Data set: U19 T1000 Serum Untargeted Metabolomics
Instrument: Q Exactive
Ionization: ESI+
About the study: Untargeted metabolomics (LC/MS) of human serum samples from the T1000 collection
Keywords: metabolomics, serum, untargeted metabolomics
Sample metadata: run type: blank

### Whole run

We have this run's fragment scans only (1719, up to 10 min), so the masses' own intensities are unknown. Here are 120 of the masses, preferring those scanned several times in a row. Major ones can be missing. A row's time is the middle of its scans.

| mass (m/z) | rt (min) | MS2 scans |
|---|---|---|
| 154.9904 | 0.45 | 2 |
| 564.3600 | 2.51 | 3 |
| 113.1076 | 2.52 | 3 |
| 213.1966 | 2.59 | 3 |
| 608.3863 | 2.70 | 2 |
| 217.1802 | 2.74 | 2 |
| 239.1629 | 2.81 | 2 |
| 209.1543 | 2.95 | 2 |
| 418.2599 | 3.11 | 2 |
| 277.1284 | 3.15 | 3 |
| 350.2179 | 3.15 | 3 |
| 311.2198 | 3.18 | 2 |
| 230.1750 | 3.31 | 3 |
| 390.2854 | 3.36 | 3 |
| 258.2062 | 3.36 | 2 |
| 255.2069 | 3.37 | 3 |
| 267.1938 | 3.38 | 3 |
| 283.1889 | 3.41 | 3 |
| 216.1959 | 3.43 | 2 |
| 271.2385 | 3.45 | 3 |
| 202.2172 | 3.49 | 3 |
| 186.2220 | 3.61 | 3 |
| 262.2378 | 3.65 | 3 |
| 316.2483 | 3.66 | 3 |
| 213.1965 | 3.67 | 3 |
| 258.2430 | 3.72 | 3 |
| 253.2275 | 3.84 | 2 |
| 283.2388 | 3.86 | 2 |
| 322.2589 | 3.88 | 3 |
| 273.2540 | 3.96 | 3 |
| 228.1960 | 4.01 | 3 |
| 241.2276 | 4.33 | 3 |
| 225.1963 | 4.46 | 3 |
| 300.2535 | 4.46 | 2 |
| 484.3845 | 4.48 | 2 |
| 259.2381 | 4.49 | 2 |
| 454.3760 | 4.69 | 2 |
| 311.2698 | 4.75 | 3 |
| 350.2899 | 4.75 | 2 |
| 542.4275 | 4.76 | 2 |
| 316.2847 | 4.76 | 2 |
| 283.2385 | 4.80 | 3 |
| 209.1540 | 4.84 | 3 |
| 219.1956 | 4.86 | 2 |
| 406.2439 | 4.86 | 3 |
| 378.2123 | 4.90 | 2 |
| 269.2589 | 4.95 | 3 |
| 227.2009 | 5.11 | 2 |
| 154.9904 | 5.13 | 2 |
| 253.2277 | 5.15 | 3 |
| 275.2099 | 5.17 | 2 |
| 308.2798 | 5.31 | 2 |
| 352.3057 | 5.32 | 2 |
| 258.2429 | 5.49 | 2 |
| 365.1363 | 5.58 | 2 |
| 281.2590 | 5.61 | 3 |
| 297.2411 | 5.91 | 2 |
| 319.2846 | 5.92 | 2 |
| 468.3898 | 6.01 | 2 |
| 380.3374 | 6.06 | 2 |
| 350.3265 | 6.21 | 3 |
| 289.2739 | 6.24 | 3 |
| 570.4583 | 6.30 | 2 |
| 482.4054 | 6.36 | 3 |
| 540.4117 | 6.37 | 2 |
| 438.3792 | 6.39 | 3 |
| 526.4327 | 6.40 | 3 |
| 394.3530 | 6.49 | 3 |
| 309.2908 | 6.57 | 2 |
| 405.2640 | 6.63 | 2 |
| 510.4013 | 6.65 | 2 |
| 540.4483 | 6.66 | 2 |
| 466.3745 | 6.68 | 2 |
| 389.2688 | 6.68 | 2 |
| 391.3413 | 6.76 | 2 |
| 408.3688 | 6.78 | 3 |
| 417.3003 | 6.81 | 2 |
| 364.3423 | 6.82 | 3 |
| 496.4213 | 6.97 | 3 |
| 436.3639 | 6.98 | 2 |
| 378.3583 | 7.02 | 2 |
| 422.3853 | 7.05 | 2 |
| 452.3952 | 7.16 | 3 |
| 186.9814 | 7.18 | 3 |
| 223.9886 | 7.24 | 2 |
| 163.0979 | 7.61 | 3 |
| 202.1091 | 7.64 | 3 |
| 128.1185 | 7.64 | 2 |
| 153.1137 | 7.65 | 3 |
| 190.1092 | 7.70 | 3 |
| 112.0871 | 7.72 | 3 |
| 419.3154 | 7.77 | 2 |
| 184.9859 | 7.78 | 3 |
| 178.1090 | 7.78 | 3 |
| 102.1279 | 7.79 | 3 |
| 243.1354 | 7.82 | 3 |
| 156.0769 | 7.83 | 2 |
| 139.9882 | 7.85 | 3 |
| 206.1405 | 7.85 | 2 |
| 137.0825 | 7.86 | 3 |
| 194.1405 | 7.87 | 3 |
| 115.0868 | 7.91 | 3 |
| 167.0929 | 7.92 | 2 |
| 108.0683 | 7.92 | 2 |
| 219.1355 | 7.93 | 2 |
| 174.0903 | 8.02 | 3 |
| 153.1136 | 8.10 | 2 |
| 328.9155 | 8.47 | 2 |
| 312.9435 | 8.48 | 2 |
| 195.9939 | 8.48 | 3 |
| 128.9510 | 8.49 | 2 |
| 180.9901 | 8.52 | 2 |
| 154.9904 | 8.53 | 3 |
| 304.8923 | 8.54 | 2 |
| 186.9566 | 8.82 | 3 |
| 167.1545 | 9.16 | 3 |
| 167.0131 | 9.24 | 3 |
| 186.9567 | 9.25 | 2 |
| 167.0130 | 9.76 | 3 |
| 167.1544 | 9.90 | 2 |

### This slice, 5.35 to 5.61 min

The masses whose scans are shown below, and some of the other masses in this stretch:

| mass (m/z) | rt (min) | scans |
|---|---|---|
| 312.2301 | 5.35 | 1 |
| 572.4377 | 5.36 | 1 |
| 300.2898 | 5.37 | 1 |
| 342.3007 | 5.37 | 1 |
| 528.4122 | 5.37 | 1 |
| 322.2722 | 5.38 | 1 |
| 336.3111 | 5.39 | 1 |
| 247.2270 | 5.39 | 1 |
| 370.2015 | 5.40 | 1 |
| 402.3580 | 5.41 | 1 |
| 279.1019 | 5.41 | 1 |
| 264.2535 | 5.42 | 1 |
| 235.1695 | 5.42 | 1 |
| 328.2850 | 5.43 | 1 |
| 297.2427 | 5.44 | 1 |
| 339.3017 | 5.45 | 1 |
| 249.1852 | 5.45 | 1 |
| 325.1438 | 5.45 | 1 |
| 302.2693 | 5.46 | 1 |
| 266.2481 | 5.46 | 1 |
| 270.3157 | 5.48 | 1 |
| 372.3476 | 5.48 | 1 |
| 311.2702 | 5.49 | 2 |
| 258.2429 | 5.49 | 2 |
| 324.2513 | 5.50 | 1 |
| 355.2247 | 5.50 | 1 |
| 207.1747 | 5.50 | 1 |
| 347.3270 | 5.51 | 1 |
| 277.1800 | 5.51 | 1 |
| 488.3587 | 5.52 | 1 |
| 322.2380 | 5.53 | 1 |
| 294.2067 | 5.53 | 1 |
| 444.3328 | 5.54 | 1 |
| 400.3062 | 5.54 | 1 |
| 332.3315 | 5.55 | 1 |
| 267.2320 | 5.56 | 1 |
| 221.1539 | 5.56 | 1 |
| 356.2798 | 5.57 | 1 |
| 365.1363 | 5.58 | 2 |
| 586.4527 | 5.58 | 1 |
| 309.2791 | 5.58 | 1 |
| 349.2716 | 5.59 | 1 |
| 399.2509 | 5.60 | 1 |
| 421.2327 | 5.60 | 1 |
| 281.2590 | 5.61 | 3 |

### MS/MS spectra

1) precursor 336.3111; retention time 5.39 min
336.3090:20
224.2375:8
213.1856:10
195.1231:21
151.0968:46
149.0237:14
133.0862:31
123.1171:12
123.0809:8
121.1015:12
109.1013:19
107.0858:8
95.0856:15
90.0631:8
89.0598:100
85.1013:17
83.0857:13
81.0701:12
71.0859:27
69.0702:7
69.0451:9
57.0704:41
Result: Likely Triethylene Glycol Monododecyl Ether, CCCCCCCCCCCCOCCOCCOCCO or a close isomer (C18H38O4, [M+NH4]+). Likely class: Organooxygen compounds.
Fragment ions: 57.0704 C4H9+; 69.0702 C5H9+; 71.0859 C5H11+; 81.0701 C6H9+; 83.0857 C6H11+; 85.1013 C6H13+; 95.0856 C7H11+; 107.0858 C8H11+; 109.1013 C8H13+; 121.1015 C9H13+; 123.0809 C8H11O+; 123.1171 C9H15+; 151.0968 C6H15O4+ loss of C12H27N; 224.2375 C15H30N+; 336.3090 C18H42NO4+ (precursor)

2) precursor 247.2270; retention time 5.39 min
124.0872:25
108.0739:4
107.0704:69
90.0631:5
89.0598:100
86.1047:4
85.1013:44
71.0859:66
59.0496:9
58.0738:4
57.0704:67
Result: Tentatively 2-(2-decoxyethoxy)ethanol, CCCCCCCCCCOCCOCCO or a related isomer (C14H30O3, [M+H]+). Likely class: Organooxygen compounds.
Fragment ions: 57.0704 C4H9+ loss of C10H22O3; 59.0496 C3H7O+ loss of C11H24O2; 71.0859 C5H11+ loss of C9H20O3; 85.1013 C6H13+ loss of C8H18O3; 107.0704 C4H11O3+ loss of C10H20

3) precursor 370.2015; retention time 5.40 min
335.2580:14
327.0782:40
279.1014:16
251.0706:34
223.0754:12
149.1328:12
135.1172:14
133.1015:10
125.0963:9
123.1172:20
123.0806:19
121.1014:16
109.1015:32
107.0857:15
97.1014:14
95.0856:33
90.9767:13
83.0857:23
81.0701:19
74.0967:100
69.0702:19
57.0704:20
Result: Composition C22H28NO4+; not identified further. This scan alone may not settle the call.
Fragment ions: 57.0704 C4H9+; 69.0702 C5H9+; 81.0701 C6H9+; 83.0857 C6H11+; 95.0856 C7H11+; 97.1014 C7H13+; 107.0857 C8H11+; 109.1015 C8H13+; 121.1014 C9H13+; 123.0806 C8H11O+; 123.1172 C9H15+; 125.0963 C8H13O+; 133.1015 C10H13+; 135.1172 C10H15+; 149.1328 C11H17+; 223.0754 C15H11O2+ loss of C7H17NO2

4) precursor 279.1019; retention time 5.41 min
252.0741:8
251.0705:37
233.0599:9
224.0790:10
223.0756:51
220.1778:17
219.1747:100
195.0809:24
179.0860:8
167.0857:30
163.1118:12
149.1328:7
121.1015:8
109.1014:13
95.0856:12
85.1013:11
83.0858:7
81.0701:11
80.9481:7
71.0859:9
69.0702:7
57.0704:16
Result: Ion C18H15O3+, likely [M+H]+ of C18H14O3; structure open.

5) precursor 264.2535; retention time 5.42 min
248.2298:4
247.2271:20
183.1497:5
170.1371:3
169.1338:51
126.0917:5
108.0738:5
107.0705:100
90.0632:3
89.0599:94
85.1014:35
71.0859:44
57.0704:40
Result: Appears at about the same time as scan 2, and the two masses fit one molecule, C14H30O3, as [M+H]+ there and [M+NH4]+ here. So this ion is probably C14H34NO3+.
Structure candidates for C14H30O3 [M+NH4]+, most likely first: 2-(2-decoxyethoxy)ethanol, CCCCCCCCCCOCCOCCO, p=24%; 2-[2-(8-methylnonoxy)ethoxy]ethanol, CC(C)CCCCCCCOCCOCCO, p=8%; 2-[2-(7-methylnonoxy)ethoxy]ethanol, CCC(C)CCCCCCOCCOCCO, p=4%; not listed, p=64%
Fragment ions: 57.0704 C4H9+; 71.0859 C5H11+; 85.1014 C6H13+; 107.0705 C4H11O3+ loss of C10H23N; 247.2271 C14H31O3+ loss of NH3

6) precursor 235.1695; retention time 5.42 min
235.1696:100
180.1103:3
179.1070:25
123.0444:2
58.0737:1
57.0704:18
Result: [M+H]+ of C15H22O2, probably 3,5-Ditert-butyl-4-hydroxybenzaldehyde, CC(C)(C)c1cc(C=O)cc(C(C)(C)C)c1O.
Structure candidates for C15H22O2 [M+H]+, most likely first: 3,5-Ditert-butyl-4-hydroxybenzaldehyde, CC(C)(C)c1cc(C=O)cc(C(C)(C)C)c1O, p=88%; 3,5-Di-tert-butylsalicylaldehyde, CC(C)(C)c1cc(C=O)c(O)c(C(C)(C)C)c1, p=6%; not listed, p=6%
Fragment ions: 57.0704 C4H9+ (*C(C)(C)C); 123.0444 C7H7O2+ loss of C8H16; 179.1070 C11H15O2+ (*c1cc(C=O)cc(C(C)(C)C)c1O); 235.1696 C15H23O2+ (precursor)

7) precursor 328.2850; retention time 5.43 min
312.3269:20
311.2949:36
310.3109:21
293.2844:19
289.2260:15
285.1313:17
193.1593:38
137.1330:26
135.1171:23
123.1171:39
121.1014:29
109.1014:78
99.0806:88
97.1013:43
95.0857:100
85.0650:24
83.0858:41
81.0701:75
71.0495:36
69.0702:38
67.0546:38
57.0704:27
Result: Composition C19H38NO3+; not identified further.
Fragment ions: 57.0704 C4H9+; 67.0546 C5H7+; 69.0702 C5H9+; 71.0495 C4H7O+; 81.0701 C6H9+; 83.0858 C6H11+; 85.0650 C5H9O+; 95.0857 C7H11+; 97.1013 C7H13+; 99.0806 C6H11O+; 109.1014 C8H13+; 121.1014 C9H13+; 123.1171 C9H15+; 135.1171 C10H15+; 137.1330 C10H17+ loss of C9H21NO3

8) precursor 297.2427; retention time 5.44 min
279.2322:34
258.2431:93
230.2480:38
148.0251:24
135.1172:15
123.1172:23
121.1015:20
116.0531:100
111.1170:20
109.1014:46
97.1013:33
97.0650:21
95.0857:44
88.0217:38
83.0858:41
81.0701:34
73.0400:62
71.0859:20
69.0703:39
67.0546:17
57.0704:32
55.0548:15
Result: Composition C18H33O3+; not identified further.
Fragment ions: 55.0548 C4H7+; 57.0704 C4H9+; 67.0546 C5H7+; 69.0703 C5H9+; 71.0859 C5H11+; 81.0701 C6H9+; 83.0858 C6H11+; 95.0857 C7H11+; 97.0650 C6H9O+; 97.1013 C7H13+; 109.1014 C8H13+ loss of C10H20O3; 111.1170 C8H15+ loss of C10H18O3; 121.1015 C9H13+ loss of C9H20O3; 123.1172 C9H15+ loss of C9H18O3; 135.1172 C10H15+ loss of C8H18O3; 279.2322 C18H31O2+ loss of H2O

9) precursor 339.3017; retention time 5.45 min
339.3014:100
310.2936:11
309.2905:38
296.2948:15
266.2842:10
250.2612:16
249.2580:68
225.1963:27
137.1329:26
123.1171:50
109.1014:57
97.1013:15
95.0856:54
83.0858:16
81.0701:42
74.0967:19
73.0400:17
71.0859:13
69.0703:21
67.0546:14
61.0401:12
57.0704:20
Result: Precursor loses CH2O to 309.2905. Formula candidates: C20H39N2O2+ 0.89. Under C20H39N2O2+: assigned ions: 309.2905 C19H37N2O+, 296.2948 C19H38NO+, 266.2842 C18H36N+, 249.2580 C18H33+, 225.1963 C13H25N2O+, 137.1329 C10H17+, 123.1171 C9H15+, 109.1014 C8H13+, 97.1013 C7H13+, 95.0856 C7H11+, 83.0858 C6H11+, 81.0701 C6H9+, 74.0967 C4H12N+, 73.0400 C2H5N2O+, 71.0859 C5H11+, 69.0703 C5H9+, 67.0546 C5H7+, 57.0704 C4H9+. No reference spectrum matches.

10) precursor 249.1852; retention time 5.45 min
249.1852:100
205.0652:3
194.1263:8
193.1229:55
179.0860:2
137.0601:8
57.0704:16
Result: [M+H]+ of C16H24O2, probably 3',5'-Bis(tert-butyl)-4'-hydroxyacetophenone, CC(=O)c1cc(C(C)(C)C)c(O)c(C(C)(C)C)c1.
Structure candidates for C16H24O2 [M+H]+, most likely first: 3',5'-Bis(tert-butyl)-4'-hydroxyacetophenone, CC(=O)c1cc(C(C)(C)C)c(O)c(C(C)(C)C)c1, p=75%; 1-(3,5-ditert-butyl-2-hydroxyphenyl)ethanone, CC(=O)c1cc(C(C)(C)C)cc(C(C)(C)C)c1O, p=3%; 7-tert-butyl-2,2,8-trimethyl-3,4-dihydrochromen-6-ol, Cc1c2c(cc(O)c1C(C)(C)C)CCC(C)(C)O2, p=3%; not listed, p=19%
Fragment ions: 57.0704 C4H9+ (*C(C)(C)C); 137.0601 C8H9O2+ loss of C8H16; 193.1229 C12H17O2+ (*c1cc(C(C)=O)cc(C(C)(C)C)c1O); 249.1852 C16H25O2+ (precursor)

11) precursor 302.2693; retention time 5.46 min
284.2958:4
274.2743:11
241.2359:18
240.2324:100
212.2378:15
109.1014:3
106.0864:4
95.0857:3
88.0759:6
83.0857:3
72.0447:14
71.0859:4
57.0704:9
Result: Ion C17H36NO3+, likely [M+H]+ of C17H35NO3; structure open.
Fragment ions: 57.0704 C4H9+; 71.0859 C5H11+; 72.0447 C3H6NO+; 88.0759 C4H10NO+; 106.0864 C4H12NO2+ loss of C13H24O; 212.2378 C14H30N+ loss of C3H6O3; 240.2324 C15H30NO+ loss of C2H6O2; 274.2743 C16H36NO2+ loss of CO

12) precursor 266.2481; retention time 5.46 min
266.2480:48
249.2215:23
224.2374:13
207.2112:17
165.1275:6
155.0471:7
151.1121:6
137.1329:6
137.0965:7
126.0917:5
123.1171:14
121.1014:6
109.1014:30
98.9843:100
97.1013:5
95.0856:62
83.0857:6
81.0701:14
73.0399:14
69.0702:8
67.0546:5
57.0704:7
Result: Precursor loses NH3 to 249.2215, C2H2O to 224.2374. Small ions: 151.1121 C10H15O+, 137.1329 C10H17+, 137.0965 C9H13O+, 123.1171 C9H15+, 121.1014 C9H13+, 109.1014 C8H13+, 95.0856 C7H11+, 83.0857 C6H11+, 81.0701 C6H9+, 69.0702 C5H9+, 67.0546 C5H7+, 57.0704 C4H9+. No formula scored well. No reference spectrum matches.

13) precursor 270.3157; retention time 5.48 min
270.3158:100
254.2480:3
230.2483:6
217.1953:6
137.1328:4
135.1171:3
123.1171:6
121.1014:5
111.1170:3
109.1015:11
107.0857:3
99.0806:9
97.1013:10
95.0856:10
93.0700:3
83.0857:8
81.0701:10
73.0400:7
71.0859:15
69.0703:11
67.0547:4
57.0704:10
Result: Ion formula probably C18H40N+.

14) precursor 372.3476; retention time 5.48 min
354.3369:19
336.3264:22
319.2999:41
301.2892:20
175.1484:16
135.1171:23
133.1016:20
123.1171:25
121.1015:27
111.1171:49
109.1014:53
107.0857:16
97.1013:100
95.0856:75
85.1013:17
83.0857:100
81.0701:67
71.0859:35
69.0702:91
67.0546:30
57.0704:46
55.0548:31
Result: Level 3: related to FA 22:1 amide, with +H2O2 (+34.0055 Da). (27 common, 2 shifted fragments) That gives C22H45NO3 ([M+H]+). The link is tentative.
Fragment ions: 55.0548 C4H7+; 57.0704 C4H9+; 67.0546 C5H7+; 69.0702 C5H9+; 71.0859 C5H11+; 81.0701 C6H9+; 83.0857 C6H11+; 85.1013 C6H13+; 95.0856 C7H11+; 97.1013 C7H13+; 107.0857 C8H11+; 109.1014 C8H13+; 111.1171 C8H15+; 121.1015 C9H13+; 123.1171 C9H15+; 135.1171 C10H15+

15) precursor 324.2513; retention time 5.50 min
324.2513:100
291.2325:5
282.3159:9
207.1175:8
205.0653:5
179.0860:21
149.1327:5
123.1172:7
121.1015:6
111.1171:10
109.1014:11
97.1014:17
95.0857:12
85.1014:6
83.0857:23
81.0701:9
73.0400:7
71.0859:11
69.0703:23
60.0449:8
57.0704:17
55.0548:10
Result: Appears at about the same time as scan 11, and together they fit one molecule, C17H35NO3, as [M+H]+ there and [M+Na]+ here. The ion is then C17H35NNaO3+.
Fragment ions: 55.0548 C4H7+; 57.0704 C4H9+; 60.0449 C2H6NO+; 69.0703 C5H9+; 71.0859 C5H11+; 81.0701 C6H9+; 83.0857 C6H11+; 85.1014 C6H13+; 95.0857 C7H11+; 97.1014 C7H13+; 109.1014 C8H13+; 111.1171 C8H15+; 121.1015 C9H13+; 123.1172 C9H15+; 149.1327 C11H17+; 324.2513 C17H35NNaO3+ (precursor)

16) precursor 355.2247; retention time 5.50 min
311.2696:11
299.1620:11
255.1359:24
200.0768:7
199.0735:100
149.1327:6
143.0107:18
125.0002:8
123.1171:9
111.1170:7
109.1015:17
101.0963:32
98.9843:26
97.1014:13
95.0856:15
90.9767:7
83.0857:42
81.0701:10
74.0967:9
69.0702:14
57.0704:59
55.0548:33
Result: Ion C16H36O6P+, likely [M+H]+ of C16H35O6P; structure open.
Structure candidates for C16H35O6P [M+H]+, most likely first: CCCCOCCOP(=O)(OCCCC)OCCOCCCC (in silico), p=21%; not listed, p=79%
Fragment ions: 55.0548 C4H7+; 57.0704 C4H9+; 69.0702 C5H9+; 81.0701 C6H9+; 83.0857 C6H11+; 95.0856 C7H11+; 97.1014 C7H13+; 98.9843 H4O4P+; 101.0963 C6H13O+; 109.1015 C8H13+; 111.1170 C8H15+; 123.1171 C9H15+; 125.0002 C2H6O4P+; 143.0107 C2H8O5P+; 149.1327 C11H17+; 199.0735 C6H16O5P+ loss of C10H20O; 255.1359 C10H24O5P+ loss of C6H12O; 299.1620 C12H28O6P+ loss of C4H8

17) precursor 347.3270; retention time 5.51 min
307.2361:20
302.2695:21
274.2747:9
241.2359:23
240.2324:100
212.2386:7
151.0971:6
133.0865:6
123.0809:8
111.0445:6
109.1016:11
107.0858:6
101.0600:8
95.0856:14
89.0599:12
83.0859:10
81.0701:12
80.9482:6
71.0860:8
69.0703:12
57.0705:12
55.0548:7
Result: Precursor loses C2H7N to 302.2695. Small ions: 133.0865 C6H13O3+, 123.0809 C8H11O+, 111.0445 C6H7O2+, 109.1016 C8H13+, 107.0858 C8H11+, 101.0600 C5H9O2+, 95.0856 C7H11+, 89.0599 C4H9O2+, 83.0859 C6H11+, 81.0701 C6H9+, 71.0860 C5H11+, 69.0703 C5H9+, 57.0705 C4H9+, 55.0548 C4H7+. Formula candidates: C19H43N2O3+ 0.13. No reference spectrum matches.

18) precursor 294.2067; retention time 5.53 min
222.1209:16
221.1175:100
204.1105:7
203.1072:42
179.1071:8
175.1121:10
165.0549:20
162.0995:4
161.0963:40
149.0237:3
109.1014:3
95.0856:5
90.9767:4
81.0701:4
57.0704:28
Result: Composition C17H28NO3+; not identified further.
Fragment ions: 57.0704 C4H9+; 95.0856 C7H11+ loss of C10H17NO3; 161.0963 C11H13O+ loss of C6H15NO2; 165.0549 C9H9O3+ loss of C8H19N; 175.1121 C12H15O+ loss of C5H13NO2; 179.1071 C11H15O2+ loss of C6H13NO; 221.1175 C13H17O3+ loss of C4H11N

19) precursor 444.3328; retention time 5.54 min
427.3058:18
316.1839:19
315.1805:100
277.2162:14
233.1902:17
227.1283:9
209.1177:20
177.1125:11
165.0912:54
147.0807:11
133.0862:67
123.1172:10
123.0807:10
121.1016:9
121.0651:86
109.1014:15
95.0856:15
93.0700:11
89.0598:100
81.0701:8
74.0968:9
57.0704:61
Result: Composition C24H46NO6+; not identified further.
Fragment ions: 57.0704 C4H9+; 81.0701 C6H9+; 93.0700 C7H9+; 95.0856 C7H11+; 109.1014 C8H13+; 121.0651 C8H9O+; 121.1016 C9H13+; 123.0807 C8H11O+; 123.1172 C9H15+; 147.0807 C10H11O+; 165.0912 C10H13O2+; 209.1177 C12H17O3+; 227.1283 C12H19O4+; 233.1902 C16H25O+; 315.1805 C16H27O6+ loss of C8H19N; 427.3058 C24H43O6+ loss of NH3

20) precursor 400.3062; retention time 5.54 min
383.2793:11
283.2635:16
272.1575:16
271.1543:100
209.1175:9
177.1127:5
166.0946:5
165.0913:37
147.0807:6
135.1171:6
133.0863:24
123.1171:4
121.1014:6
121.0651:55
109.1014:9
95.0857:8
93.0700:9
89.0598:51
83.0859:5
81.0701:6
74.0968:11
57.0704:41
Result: Composition C22H42NO5+; not identified further. Likely class: Benzene and substituted derivatives.
Fragment ions: 57.0704 C4H9+; 81.0701 C6H9+; 83.0859 C6H11+; 93.0700 C7H9+; 95.0857 C7H11+; 109.1014 C8H13+; 121.0651 C8H9O+; 121.1014 C9H13+; 123.1171 C9H15+; 135.1171 C10H15+; 147.0807 C10H11O+; 165.0913 C10H13O2+; 209.1175 C12H17O3+; 271.1543 C14H23O5+ loss of C8H19N; 283.2635 C18H35O2+ loss of C4H7NO3; 383.2793 C22H39O5+ loss of NH3

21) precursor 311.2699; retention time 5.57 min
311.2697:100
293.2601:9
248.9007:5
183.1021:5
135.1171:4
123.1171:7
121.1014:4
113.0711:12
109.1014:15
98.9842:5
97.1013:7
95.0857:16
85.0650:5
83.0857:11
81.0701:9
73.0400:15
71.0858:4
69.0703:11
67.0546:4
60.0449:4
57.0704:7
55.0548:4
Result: Formula only (level 4): ion C18H35N2O2+; adduct uncertain.
Fragment ions: 55.0548 C4H7+; 57.0704 C4H9+; 60.0449 C2H6NO+; 67.0546 C5H7+; 69.0703 C5H9+; 71.0858 C5H11+; 73.0400 C2H5N2O+; 81.0701 C6H9+; 83.0857 C6H11+; 85.0650 C5H9O+; 95.0857 C7H11+; 97.1013 C7H13+; 109.1014 C8H13+; 113.0711 C5H9N2O+ loss of C13H26O; 121.1014 C9H13+ loss of C9H22N2O2; 123.1171 C9H15+ loss of C9H20N2O2; 135.1171 C10H15+ loss of C8H20N2O2; 293.2601 C18H33N2O+ loss of H2O; 311.2697 C18H35N2O2+ (precursor)

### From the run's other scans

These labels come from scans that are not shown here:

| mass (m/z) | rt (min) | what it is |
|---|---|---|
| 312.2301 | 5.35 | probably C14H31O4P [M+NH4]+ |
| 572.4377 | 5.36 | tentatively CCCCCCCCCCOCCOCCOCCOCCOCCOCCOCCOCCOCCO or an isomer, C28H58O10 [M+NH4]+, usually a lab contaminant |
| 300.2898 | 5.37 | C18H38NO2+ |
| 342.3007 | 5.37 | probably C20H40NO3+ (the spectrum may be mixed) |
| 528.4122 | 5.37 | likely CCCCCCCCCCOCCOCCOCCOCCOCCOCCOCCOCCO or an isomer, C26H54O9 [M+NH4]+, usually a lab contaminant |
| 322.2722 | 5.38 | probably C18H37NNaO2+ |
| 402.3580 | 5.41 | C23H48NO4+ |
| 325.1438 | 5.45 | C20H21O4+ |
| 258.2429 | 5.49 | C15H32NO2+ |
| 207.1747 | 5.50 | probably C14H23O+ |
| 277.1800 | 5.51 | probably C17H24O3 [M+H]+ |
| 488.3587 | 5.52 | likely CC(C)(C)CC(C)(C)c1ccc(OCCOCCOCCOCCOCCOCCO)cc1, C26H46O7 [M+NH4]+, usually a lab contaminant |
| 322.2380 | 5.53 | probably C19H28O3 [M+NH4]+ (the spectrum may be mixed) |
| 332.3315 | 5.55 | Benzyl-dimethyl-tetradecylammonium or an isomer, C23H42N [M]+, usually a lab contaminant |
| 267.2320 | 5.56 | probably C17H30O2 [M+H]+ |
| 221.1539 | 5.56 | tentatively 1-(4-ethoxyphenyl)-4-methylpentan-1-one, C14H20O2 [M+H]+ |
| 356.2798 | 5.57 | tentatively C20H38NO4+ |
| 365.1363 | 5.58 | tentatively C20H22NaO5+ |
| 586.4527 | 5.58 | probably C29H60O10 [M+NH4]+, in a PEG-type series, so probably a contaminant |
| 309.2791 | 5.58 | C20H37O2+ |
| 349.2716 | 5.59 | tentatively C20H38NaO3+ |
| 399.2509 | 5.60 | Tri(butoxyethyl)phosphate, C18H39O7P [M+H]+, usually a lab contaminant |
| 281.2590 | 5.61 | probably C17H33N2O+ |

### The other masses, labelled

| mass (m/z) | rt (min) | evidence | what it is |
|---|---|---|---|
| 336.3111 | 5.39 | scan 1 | likely Triethylene Glycol Monododecyl Ether or an isomer, C18H38O4 [M+NH4]+, usually a lab contaminant |
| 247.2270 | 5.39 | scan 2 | tentatively 2-(2-decoxyethoxy)ethanol or an isomer, C14H30O3 [M+H]+, usually a lab contaminant |
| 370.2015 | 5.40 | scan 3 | probably C22H28NO4+ |
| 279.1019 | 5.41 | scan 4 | probably C18H14O3 [M+H]+ |
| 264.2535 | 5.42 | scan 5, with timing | probably [M+NH4]+ of the molecule that gives 247.2270 (tentatively 2-(2-decoxyethoxy)ethanol or an isomer), usually a lab contaminant |
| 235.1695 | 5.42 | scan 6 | likely 3,5-Ditert-butyl-4-hydroxybenzaldehyde, C15H22O2 [M+H]+, usually a lab contaminant |
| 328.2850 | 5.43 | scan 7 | C19H38NO3+ |
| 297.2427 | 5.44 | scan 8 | C18H33O3+ |
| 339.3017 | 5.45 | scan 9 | unassigned |
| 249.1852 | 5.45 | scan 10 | likely 3',5'-Bis(tert-butyl)-4'-hydroxyacetophenone, C16H24O2 [M+H]+, usually a lab contaminant |
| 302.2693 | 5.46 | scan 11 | probably C17H35NO3 [M+H]+ |
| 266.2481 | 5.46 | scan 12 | unassigned |
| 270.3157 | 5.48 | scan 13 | tentatively C18H40N+ |
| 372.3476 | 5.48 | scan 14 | probably C22H45NO3 [M+H]+ |
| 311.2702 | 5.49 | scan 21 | C18H35N2O2+ |
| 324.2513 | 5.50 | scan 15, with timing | probably [M+Na]+ of the molecule that gives 302.2693 (C17H35NO3) |
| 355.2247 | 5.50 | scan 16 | probably C16H35O6P [M+H]+ |
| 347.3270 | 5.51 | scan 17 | unassigned |
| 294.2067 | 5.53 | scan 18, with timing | probably [M+NH4]+ of the molecule that gives 277.1800 (C17H24O3) |
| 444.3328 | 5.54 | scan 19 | C24H46NO6+ |
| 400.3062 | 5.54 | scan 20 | C22H42NO5+ |
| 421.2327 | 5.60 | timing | probably [M+Na]+ of the molecule that gives 399.2509 (Tri(butoxyethyl)phosphate), usually a lab contaminant |

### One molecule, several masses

- At 5.39 min, 2 masses probably come from one molecule, tentatively 2-(2-decoxyethoxy)ethanol or an isomer (C14H30O3), usually a lab contaminant: 247.2270 [M+H]+ and 264.2535 [M+NH4]+.
- At 5.46 min, 2 masses probably come from one molecule, C17H35NO3: 302.2693 [M+H]+ and 324.2513 [M+Na]+.
- At 5.51 min, 2 masses probably come from one molecule, C17H24O3: 277.1800 [M+H]+ and 294.2067 [M+NH4]+.
- At 5.60 min, 2 masses probably come from one molecule, Tri(butoxyethyl)phosphate (C18H39O7P), usually a lab contaminant: 399.2509 [M+H]+ and 421.2327 [M+Na]+.